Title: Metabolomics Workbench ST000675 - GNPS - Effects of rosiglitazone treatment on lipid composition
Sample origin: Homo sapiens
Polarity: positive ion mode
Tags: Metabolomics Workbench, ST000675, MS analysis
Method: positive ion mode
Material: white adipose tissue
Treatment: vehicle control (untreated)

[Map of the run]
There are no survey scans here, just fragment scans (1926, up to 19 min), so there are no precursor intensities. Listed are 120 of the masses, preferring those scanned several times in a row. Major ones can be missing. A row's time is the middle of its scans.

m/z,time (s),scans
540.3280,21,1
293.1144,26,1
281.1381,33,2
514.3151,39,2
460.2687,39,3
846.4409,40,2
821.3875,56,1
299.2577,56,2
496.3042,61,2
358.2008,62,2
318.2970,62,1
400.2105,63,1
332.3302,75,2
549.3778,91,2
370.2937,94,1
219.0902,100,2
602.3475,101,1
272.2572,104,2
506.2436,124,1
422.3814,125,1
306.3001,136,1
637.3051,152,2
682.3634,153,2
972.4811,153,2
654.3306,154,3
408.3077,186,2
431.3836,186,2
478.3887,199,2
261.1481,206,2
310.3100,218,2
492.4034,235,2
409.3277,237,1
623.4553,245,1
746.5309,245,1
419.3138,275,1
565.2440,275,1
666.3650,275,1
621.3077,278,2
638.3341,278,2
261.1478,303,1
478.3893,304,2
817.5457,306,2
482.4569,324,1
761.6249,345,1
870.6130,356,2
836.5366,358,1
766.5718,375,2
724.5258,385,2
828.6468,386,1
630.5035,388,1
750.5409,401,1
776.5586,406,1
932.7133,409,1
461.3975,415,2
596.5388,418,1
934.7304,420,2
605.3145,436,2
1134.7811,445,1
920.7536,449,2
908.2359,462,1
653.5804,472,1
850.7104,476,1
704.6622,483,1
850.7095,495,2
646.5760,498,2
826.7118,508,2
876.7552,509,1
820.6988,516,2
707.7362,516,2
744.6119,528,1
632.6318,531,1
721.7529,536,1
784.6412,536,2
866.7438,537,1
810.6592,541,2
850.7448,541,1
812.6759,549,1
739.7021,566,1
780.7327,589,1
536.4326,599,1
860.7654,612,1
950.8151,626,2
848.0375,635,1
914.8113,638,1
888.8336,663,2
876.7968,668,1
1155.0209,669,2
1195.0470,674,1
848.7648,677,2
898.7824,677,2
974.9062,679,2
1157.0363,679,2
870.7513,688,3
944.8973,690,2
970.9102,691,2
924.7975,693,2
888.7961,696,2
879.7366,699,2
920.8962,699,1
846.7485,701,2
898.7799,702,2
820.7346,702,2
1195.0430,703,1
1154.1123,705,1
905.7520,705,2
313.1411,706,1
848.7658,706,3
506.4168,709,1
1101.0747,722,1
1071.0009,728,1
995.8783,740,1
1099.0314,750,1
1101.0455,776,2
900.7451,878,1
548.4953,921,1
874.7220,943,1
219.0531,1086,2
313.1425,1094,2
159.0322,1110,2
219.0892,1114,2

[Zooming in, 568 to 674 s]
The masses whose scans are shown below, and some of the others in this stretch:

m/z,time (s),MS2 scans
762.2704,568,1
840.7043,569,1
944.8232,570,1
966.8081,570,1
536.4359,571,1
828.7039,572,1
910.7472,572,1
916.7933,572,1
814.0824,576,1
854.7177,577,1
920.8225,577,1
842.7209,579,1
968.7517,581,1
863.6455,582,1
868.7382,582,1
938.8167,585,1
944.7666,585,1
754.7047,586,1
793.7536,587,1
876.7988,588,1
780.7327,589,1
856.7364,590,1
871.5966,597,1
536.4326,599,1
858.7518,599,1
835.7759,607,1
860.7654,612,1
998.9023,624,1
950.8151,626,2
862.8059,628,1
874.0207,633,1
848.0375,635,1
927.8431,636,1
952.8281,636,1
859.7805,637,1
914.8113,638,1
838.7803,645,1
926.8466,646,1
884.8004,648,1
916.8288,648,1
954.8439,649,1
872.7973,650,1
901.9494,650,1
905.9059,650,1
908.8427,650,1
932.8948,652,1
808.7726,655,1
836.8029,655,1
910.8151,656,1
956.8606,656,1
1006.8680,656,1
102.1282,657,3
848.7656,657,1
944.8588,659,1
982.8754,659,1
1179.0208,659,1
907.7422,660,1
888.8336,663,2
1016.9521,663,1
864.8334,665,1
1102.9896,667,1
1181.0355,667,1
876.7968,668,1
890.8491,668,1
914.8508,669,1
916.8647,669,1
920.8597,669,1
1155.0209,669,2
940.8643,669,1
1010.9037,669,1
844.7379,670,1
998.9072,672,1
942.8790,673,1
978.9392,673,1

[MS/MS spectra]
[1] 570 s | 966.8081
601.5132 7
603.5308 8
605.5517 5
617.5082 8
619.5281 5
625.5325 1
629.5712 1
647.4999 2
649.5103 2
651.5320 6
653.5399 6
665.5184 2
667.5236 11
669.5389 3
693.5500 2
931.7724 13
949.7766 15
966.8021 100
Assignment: Ion formula C59H109NNaO7+; adduct and structure open. Another ion of the same compound would help confirm this.
Peak assignments:
  m/z 601.5132 C37H70NaO4+
  m/z 617.5082 C37H70NaO5+
  m/z 629.5712 C38H77O6+
  m/z 651.5320 C41H72NaO4+
  m/z 653.5399 C39H73O7+
  m/z 667.5236 C41H72NaO5+
  m/z 669.5389 C41H74NaO5+
  m/z 949.7766 C59H106NaO7+ loss of NH3
  m/z 966.8021 precursor

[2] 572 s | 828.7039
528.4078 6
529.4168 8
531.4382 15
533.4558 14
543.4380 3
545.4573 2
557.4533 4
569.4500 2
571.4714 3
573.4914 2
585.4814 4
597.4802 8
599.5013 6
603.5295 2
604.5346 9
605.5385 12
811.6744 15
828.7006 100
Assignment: Ion formula C52H94NO6+; adduct and structure open.
Peak assignments:
  m/z 528.4078 C33H54NO4+
  m/z 529.4168 C33H55NO4+•
  m/z 531.4382 C34H59O4+
  m/z 533.4558 C34H61O4+
  m/z 543.4380 C35H59O4+
  m/z 545.4573 C35H61O4+
  m/z 557.4533 C36H61O4+
  m/z 571.4714 C37H63O4+
  m/z 573.4914 C37H65O4+
  m/z 599.5013 C39H67O4+
  m/z 604.5346 C38H70NO4+
  m/z 605.5385 C38H71NO4+•
  m/z 828.7006 precursor

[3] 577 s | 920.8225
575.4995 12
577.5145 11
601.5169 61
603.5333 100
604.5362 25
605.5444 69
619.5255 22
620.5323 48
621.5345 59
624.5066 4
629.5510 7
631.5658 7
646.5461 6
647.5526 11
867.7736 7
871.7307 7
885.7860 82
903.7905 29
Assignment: Ion formula C57H110NO7+; adduct and structure open.
Peak assignments:
  m/z 575.4995 C37H67O4+
  m/z 603.5333 C39H71O4+
  m/z 619.5255 C39H71O5+
  m/z 621.5345 C38H71NO5+•
  m/z 631.5658 C41H75O4+
  m/z 647.5526 C40H73NO5+•
  m/z 867.7736 C57H103O5+ loss of 2 H2O + NH3
  m/z 885.7860 C57H105O6+ loss of H2O + NH3

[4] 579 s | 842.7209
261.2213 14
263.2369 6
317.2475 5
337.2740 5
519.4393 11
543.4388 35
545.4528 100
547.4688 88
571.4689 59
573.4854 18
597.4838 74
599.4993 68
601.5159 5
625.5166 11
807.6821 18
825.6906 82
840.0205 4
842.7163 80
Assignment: Level 3: TG 50:5 | C53H92O6 | [M+NH4]+.
Peak assignments:
  m/z 261.2213 C18H29O+
  m/z 263.2369 C18H31O+
  m/z 317.2475 C21H33O2+
  m/z 337.2740 C21H37O3+
  m/z 519.4393 C33H59O4+
  m/z 543.4388 C35H59O4+
  m/z 545.4528 C35H61O4+
  m/z 547.4688 C35H63O4+
  m/z 571.4689 C37H63O4+
  m/z 573.4854 C37H65O4+
  m/z 597.4838 C39H65O4+
  m/z 599.4993 C39H67O4+
  m/z 601.5159 C39H69O4+
  m/z 625.5166 C41H69O4+
  m/z 807.6821 C53H91O5+ loss of H2O + NH3
  m/z 825.6906 C53H93O6+ loss of NH3
  m/z 842.7163 precursor

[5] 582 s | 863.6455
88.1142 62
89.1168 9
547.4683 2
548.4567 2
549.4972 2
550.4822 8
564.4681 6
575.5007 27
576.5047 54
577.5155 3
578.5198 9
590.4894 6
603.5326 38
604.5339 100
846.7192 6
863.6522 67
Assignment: Comes out with scan 4, and the two masses fit one molecule, C53H92O6, as [M+NH4]+ there and [M+K]+ here. So this ion is probably C53H92KO6+.
Peak assignments:
  m/z 575.5007 C37H67O4+
  m/z 576.5047 C39H69K+•
  m/z 603.5326 C39H71O4+
  m/z 604.5339 C41H73K+•
  m/z 863.6522 precursor

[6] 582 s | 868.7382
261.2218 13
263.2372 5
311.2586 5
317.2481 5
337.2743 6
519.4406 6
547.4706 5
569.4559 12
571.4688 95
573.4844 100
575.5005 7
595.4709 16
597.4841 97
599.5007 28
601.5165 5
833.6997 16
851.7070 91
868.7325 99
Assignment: triacylglycerol; TG 52:6; C55H94O6; [M+NH4]+.
Peak assignments:
  m/z 261.2218 C18H29O+
  m/z 263.2372 C18H31O+
  m/z 311.2586 C19H35O3+
  m/z 317.2481 C21H33O2+
  m/z 337.2743 C21H37O3+
  m/z 519.4406 C33H59O4+
  m/z 547.4706 C35H63O4+
  m/z 569.4559 C37H61O4+
  m/z 571.4688 C37H63O4+
  m/z 573.4844 C37H65O4+
  m/z 575.5005 C37H67O4+
  m/z 595.4709 C39H63O4+
  m/z 597.4841 C39H65O4+
  m/z 599.5007 C39H67O4+
  m/z 601.5165 C39H69O4+
  m/z 833.6997 C55H93O5+ loss of H2O + NH3
  m/z 851.7070 C55H95O6+ loss of NH3
  m/z 868.7325 precursor

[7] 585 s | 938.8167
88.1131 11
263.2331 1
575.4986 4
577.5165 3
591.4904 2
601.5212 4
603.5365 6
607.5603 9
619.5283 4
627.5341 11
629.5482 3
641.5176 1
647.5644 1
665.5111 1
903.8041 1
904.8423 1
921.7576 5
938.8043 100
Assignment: Ion formula C60H108NO6+; adduct and structure open. Class: Glycerolipids.
Peak assignments:
  m/z 577.5165 C37H69O4+
  m/z 591.4904 C36H65NO5+•
  m/z 601.5212 C39H69O4+
  m/z 603.5365 C39H71O4+
  m/z 619.5283 C39H71O5+
  m/z 627.5341 C41H71O4+
  m/z 629.5482 C41H73O4+
  m/z 641.5176 C41H69O5+

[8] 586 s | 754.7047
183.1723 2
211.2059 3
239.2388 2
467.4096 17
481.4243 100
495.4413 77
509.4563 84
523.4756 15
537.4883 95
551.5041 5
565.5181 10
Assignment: Formula candidates: C50H92NO3+, score 0.78. The first would be C50H88O3 as [M+NH4]+. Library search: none.

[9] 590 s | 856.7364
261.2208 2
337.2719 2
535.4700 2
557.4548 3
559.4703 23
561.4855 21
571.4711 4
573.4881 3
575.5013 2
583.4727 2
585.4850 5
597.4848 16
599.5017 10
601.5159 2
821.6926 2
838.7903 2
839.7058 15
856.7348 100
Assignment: Ion formula C54H98NO6+; adduct and structure open. Class: Glycerolipids.
Peak assignments:
  m/z 261.2208 C18H29O+
  m/z 337.2719 C21H37O3+
  m/z 535.4700 C34H63O4+
  m/z 557.4548 C36H61O4+
  m/z 559.4703 C36H63O4+
  m/z 561.4855 C36H65O4+
  m/z 571.4711 C37H63O4+
  m/z 573.4881 C37H65O4+
  m/z 575.5013 C37H67O4+
  m/z 583.4727 C38H63O4+
  m/z 585.4850 C38H65O4+
  m/z 597.4848 C39H65O4+
  m/z 599.5017 C39H67O4+
  m/z 601.5159 C39H69O4+
  m/z 856.7348 precursor

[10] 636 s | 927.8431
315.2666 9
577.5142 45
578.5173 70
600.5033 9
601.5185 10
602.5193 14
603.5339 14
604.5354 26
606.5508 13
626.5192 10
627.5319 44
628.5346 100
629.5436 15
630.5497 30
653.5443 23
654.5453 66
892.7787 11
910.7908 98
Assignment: Ion formula probably C59H111N2O5+. Another ion of the same compound would help confirm this.

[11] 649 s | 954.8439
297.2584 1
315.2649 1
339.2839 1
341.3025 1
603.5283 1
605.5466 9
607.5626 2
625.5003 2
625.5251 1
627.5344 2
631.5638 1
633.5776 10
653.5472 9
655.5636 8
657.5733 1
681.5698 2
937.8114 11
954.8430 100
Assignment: Ion formula C61H112NO6+; adduct and structure open. Class: Glycerolipids.
Peak assignments:
  m/z 297.2584 C22H33+
  m/z 341.3025 C21H41O3+
  m/z 605.5466 C39H73O4+
  m/z 607.5626 C39H75O4+
  m/z 627.5344 C41H71O4+
  m/z 631.5638 C41H75O4+
  m/z 633.5776 C41H77O4+
  m/z 653.5472 C43H73O4+
  m/z 655.5636 C43H75O4+
  m/z 681.5698 C44H75NO4+•
  m/z 954.8430 precursor

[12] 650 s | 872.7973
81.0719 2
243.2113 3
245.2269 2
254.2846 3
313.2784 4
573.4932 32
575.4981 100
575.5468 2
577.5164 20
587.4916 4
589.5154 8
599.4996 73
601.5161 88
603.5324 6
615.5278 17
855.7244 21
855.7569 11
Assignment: Ion formula probably C54H107NNaO5+. Another ion of the same compound would help confirm this.
Peak assignments:
  m/z 575.4981 C35H68NaO4+
  m/z 589.5154 C36H70NaO4+
  m/z 601.5161 C37H70NaO4+
  m/z 603.5324 C37H72NaO4+
  m/z 615.5278 C38H72NaO4+

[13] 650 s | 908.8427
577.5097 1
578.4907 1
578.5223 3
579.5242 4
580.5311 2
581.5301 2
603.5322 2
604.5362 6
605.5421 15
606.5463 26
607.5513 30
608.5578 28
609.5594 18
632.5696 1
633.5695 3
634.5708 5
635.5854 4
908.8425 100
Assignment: Ion formula probably C57H112NO6+. The selected precursor is its M+2 isotope peak.

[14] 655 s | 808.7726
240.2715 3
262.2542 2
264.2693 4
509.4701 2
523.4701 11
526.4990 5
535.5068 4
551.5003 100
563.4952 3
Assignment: C51H102NO5+ fits the precursor's mass; [M+NH4]+ of C51H98O5. Structure not assigned.
Peak assignments:
  m/z 523.4701 C33H63O4+
  m/z 535.5068 C35H67O3+
  m/z 551.5003 C35H67O4+

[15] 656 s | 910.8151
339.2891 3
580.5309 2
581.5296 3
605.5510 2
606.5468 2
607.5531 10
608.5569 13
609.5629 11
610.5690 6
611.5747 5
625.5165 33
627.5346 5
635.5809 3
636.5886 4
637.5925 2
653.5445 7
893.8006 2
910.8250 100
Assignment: Ion formula C57H109NNaO5+; adduct and structure open. Another ion of the same compound would help confirm this.
Peak assignments:
  m/z 581.5296 C38H70NaO2+
  m/z 609.5629 C40H74NaO2+
  m/z 625.5165 C39H70NaO4+
  m/z 627.5346 C39H72NaO4+
  m/z 653.5445 C41H74NaO4+
  m/z 893.8006 C57H106NaO5+ loss of NH3
  m/z 910.8250 precursor

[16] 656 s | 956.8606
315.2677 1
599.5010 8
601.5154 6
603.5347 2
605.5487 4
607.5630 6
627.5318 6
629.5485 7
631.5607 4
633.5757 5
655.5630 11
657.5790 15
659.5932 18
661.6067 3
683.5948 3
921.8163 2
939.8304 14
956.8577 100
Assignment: Ion formula C61H114NO6+; adduct and structure open. Class: Glycerolipids.
Peak assignments:
  m/z 315.2677 C22H35O+
  m/z 599.5010 C39H67O4+
  m/z 601.5154 C39H69O4+
  m/z 603.5347 C39H71O4+
  m/z 605.5487 C39H73O4+
  m/z 607.5630 C39H75O4+
  m/z 627.5318 C41H71O4+
  m/z 629.5485 C41H73O4+
  m/z 655.5630 C43H75O4+
  m/z 657.5790 C43H77O4+
  m/z 659.5932 C43H79O4+
  m/z 683.5948 C45H79O4+
  m/z 956.8577 precursor

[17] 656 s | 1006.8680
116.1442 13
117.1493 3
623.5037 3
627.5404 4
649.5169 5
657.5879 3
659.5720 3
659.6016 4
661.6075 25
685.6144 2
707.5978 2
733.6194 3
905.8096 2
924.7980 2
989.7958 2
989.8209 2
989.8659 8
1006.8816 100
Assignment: Ion formula probably C63H117NNaO6+. Another ion of the same compound would help confirm this.
Peak assignments:
  m/z 116.1442 C7H18N+
  m/z 623.5037 C39H68NaO4+
  m/z 649.5169 C41H70NaO4+
  m/z 659.5720 C44H76NaO2+
  m/z 659.6016 C43H79O4+
  m/z 661.6075 C41H82NaO4+
  m/z 707.5978 C45H80NaO4+
  m/z 1006.8816 precursor

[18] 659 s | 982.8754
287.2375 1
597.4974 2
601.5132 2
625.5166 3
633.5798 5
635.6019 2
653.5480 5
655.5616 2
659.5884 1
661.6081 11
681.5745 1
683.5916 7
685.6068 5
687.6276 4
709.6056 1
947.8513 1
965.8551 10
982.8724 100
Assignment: Lipid: TG 60:5 (C63H112O6, [M+NH4]+). Sum composition; the individual chains are not resolved.
Peak assignments:
  m/z 287.2375 C20H31O+
  m/z 625.5166 C41H69O4+
  m/z 633.5798 C41H77O4+
  m/z 653.5480 C43H73O4+
  m/z 655.5616 C43H75O4+
  m/z 659.5884 C42H77NO4+•
  m/z 661.6081 C43H81O4+
  m/z 681.5745 C44H75NO4+•
  m/z 687.6276 C45H83O4+
  m/z 709.6056 C46H79NO4+•
  m/z 965.8551 C63H113O6+ loss of NH3
  m/z 982.8724 precursor

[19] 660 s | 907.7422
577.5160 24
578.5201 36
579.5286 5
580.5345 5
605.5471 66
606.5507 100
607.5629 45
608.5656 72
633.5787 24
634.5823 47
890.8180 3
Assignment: Ion formula probably C57H104KO5+.
Peak assignments:
  m/z 577.5160 C37H69O4+
  m/z 578.5201 C39H71K+•
  m/z 579.5286 C39H72K+
  m/z 606.5507 C41H75K+•
  m/z 607.5629 C39H75O4+
  m/z 634.5823 C43H79K+•

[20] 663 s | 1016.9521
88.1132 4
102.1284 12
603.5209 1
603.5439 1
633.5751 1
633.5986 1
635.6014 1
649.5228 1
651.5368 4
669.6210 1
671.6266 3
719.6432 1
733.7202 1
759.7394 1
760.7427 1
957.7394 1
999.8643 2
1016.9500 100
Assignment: Low-mass fragments fit 102.1284 C6H16N+, 88.1132 C5H14N+. Formula: undetermined. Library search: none.

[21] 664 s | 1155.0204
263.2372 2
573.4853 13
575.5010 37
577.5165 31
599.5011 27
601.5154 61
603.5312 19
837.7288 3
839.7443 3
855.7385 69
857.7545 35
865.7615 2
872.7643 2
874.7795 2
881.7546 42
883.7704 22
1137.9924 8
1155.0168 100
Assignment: [M+NH4]+ of C73H132O8; a weak lead is CCCCCC=CCC=CCCCCCCCC(=O)OCC(COC(=O)CCCCCCCC=CCC=CCCCCC)OC(=O)CCCCCC(CCCCCCCCCCC)OC(=O)CCCCCCCCCCCCCCC or something close to it.

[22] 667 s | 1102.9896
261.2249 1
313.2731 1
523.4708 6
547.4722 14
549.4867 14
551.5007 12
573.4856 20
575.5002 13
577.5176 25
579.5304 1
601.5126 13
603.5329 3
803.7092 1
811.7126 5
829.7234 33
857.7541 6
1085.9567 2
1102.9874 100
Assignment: Ion formula probably C69H132NO8+.

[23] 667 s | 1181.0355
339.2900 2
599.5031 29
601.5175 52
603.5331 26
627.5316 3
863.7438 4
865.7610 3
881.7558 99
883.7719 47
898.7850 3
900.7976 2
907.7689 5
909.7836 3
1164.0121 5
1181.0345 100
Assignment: Ion formula probably C75H138NO8+. Class: Glycerolipids.
Peak assignments:
  m/z 863.7438 C57H99O5+
  m/z 881.7558 C57H101O6+
  m/z 883.7719 C57H103O6+
  m/z 907.7689 C59H103O6+
  m/z 1164.0121 C75H135O8+ loss of NH3
  m/z 1181.0345 precursor

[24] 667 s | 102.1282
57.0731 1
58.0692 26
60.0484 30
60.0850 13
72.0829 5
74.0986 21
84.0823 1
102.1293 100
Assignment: Ion formula probably C6H16N+. Possibly formed in the source.

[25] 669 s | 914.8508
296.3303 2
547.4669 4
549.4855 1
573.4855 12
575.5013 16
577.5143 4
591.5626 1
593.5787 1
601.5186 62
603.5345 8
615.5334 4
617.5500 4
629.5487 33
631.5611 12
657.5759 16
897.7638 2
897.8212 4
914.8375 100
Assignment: Ion formula probably C59H112NO5+.
Peak assignments:
  m/z 573.4855 C37H65O4+
  m/z 575.5013 C37H67O4+
  m/z 601.5186 C39H69O4+
  m/z 603.5345 C39H71O4+
  m/z 615.5334 C40H71O4+
  m/z 617.5500 C40H73O4+
  m/z 629.5487 C41H73O4+
  m/z 897.8212 C59H109O5+ loss of NH3

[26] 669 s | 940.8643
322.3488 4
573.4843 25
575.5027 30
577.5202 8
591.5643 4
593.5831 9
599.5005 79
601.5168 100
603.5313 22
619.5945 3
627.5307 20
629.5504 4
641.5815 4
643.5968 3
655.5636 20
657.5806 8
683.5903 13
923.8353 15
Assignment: Ion C61H114NO5+, likely [M+NH4]+ of C61H110O5; structure open.
Peak assignments:
  m/z 573.4843 C37H65O4+
  m/z 575.5027 C37H67O4+
  m/z 577.5202 C37H69O4+
  m/z 593.5831 C39H77O3+
  m/z 599.5005 C39H67O4+
  m/z 601.5168 C39H69O4+
  m/z 603.5313 C39H71O4+
  m/z 627.5307 C41H71O4+
  m/z 629.5504 C41H73O4+
  m/z 655.5636 C43H75O4+
  m/z 657.5806 C43H77O4+
  m/z 683.5903 C44H77NO4+•

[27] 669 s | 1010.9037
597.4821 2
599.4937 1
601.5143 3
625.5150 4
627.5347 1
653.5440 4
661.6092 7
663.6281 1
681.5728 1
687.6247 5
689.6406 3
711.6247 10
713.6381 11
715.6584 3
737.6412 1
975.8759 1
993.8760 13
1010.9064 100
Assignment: Ion formula C65H120NO6+; adduct and structure open. Class: Glycerolipids.
Peak assignments:
  m/z 625.5150 C41H69O4+
  m/z 627.5347 C41H71O4+
  m/z 661.6092 C43H81O4+
  m/z 663.6281 C43H83O4+
  m/z 687.6247 C45H83O4+
  m/z 689.6406 C45H85O4+
  m/z 711.6247 C47H83O4+
  m/z 715.6584 C47H87O4+
  m/z 737.6412 C49H85O4+
  m/z 975.8759 C65H115O5+ loss of H2O + NH3
  m/z 1010.9064 precursor

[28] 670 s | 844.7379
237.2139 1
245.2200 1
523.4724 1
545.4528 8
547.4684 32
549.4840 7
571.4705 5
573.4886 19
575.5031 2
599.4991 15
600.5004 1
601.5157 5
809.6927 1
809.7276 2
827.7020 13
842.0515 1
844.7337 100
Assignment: Ion formula C53H98NO6+; adduct and structure open. Class: Glycerolipids.
Peak assignments:
  m/z 545.4528 C35H61O4+
  m/z 547.4684 C35H63O4+
  m/z 549.4840 C35H65O4+
  m/z 571.4705 C37H63O4+
  m/z 573.4886 C37H65O4+
  m/z 575.5031 C37H67O4+
  m/z 599.4991 C39H67O4+
  m/z 601.5157 C39H69O4+
  m/z 844.7337 precursor

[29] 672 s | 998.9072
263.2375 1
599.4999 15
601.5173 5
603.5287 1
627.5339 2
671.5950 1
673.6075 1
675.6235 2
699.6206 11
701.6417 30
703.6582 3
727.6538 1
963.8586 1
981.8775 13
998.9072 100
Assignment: Ion formula C64H120NO6+; adduct and structure open. Class: Glycerolipids.
Peak assignments:
  m/z 599.4999 C39H67O4+
  m/z 601.5173 C39H69O4+
  m/z 627.5339 C41H71O4+
  m/z 699.6206 C45H81NO4+•
  m/z 701.6417 C46H85O4+
  m/z 703.6582 C46H87O4+
  m/z 981.8775 C64H117O6+ loss of NH3
  m/z 998.9072 precursor

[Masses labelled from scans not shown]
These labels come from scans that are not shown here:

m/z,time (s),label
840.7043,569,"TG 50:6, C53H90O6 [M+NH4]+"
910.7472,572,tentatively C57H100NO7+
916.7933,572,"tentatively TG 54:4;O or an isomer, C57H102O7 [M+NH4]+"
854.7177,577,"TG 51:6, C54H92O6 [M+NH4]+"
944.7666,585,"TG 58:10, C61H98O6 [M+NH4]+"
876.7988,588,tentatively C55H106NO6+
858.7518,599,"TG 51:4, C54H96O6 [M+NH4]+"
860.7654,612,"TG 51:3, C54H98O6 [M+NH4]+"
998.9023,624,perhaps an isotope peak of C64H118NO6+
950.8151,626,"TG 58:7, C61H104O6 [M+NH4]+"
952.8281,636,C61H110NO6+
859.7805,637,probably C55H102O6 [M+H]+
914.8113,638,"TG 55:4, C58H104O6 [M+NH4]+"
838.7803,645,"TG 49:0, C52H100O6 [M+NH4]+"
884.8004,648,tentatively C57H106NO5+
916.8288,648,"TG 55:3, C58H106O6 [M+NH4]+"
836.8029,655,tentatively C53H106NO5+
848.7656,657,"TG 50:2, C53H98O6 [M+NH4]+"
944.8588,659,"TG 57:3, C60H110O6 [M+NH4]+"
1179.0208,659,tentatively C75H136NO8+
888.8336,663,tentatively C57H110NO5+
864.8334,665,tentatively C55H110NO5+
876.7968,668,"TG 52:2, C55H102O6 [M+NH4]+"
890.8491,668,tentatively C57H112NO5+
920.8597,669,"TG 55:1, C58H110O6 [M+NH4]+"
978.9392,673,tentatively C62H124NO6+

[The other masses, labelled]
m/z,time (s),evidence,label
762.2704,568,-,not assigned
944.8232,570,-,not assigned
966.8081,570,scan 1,probably C59H109NNaO7+
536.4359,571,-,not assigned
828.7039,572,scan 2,C52H94NO6+
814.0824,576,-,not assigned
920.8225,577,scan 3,C57H110NO7+
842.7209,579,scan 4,"TG 50:5, C53H92O6 [M+NH4]+"
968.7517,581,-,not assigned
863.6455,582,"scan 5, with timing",probably [M+K]+ of the molecule that gives 842.7209 (TG 50:5)
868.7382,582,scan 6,"TG 52:6, C55H94O6 [M+NH4]+"
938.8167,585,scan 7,C60H108NO6+
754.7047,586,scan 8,not assigned
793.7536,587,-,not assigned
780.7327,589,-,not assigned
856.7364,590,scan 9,C54H98NO6+
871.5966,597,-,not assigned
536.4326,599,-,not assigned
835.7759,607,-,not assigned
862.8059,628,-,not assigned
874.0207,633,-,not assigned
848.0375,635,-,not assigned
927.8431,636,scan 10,tentatively C59H111N2O5+
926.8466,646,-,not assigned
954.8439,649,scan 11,C61H112NO6+
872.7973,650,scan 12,tentatively C54H107NNaO5+
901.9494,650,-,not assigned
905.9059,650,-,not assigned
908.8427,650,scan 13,perhaps an isotope peak of C57H112NO6+
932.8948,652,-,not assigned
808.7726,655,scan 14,probably C51H98O5 [M+NH4]+
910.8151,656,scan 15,probably C57H109NNaO5+
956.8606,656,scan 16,C61H114NO6+
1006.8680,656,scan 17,tentatively C63H117NNaO6+
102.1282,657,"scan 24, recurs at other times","tentatively C6H16N+ (perhaps background, or a peak's tail)"
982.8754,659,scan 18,"TG 60:5, C63H112O6 [M+NH4]+"
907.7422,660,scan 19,tentatively C57H104KO5+
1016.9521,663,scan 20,not assigned
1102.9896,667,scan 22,tentatively C69H132NO8+
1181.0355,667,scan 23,tentatively C75H138NO8+
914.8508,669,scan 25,tentatively C59H112NO5+
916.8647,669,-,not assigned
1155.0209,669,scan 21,"tentatively CCCCCC=CCC=CCCCCCCCC(=O)OCC(COC(=O)CCCCCCCC=CCC=CCCCCC)OC(=O)CCCCCC(CCCCCCCCCCC)OC(=O)CCCCCCCCCCCCCCC or an isomer, C73H132O8 [M+NH4]+"
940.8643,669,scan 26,probably C61H110O5 [M+NH4]+
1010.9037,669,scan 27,C65H120NO6+
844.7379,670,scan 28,C53H98NO6+
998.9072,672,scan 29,C64H120NO6+
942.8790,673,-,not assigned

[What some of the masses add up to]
- At 579 s, 2 masses probably come from one molecule, TG 50:5 (C53H92O6): 842.7209 [M+NH4]+ and 863.6455 [M+K]+.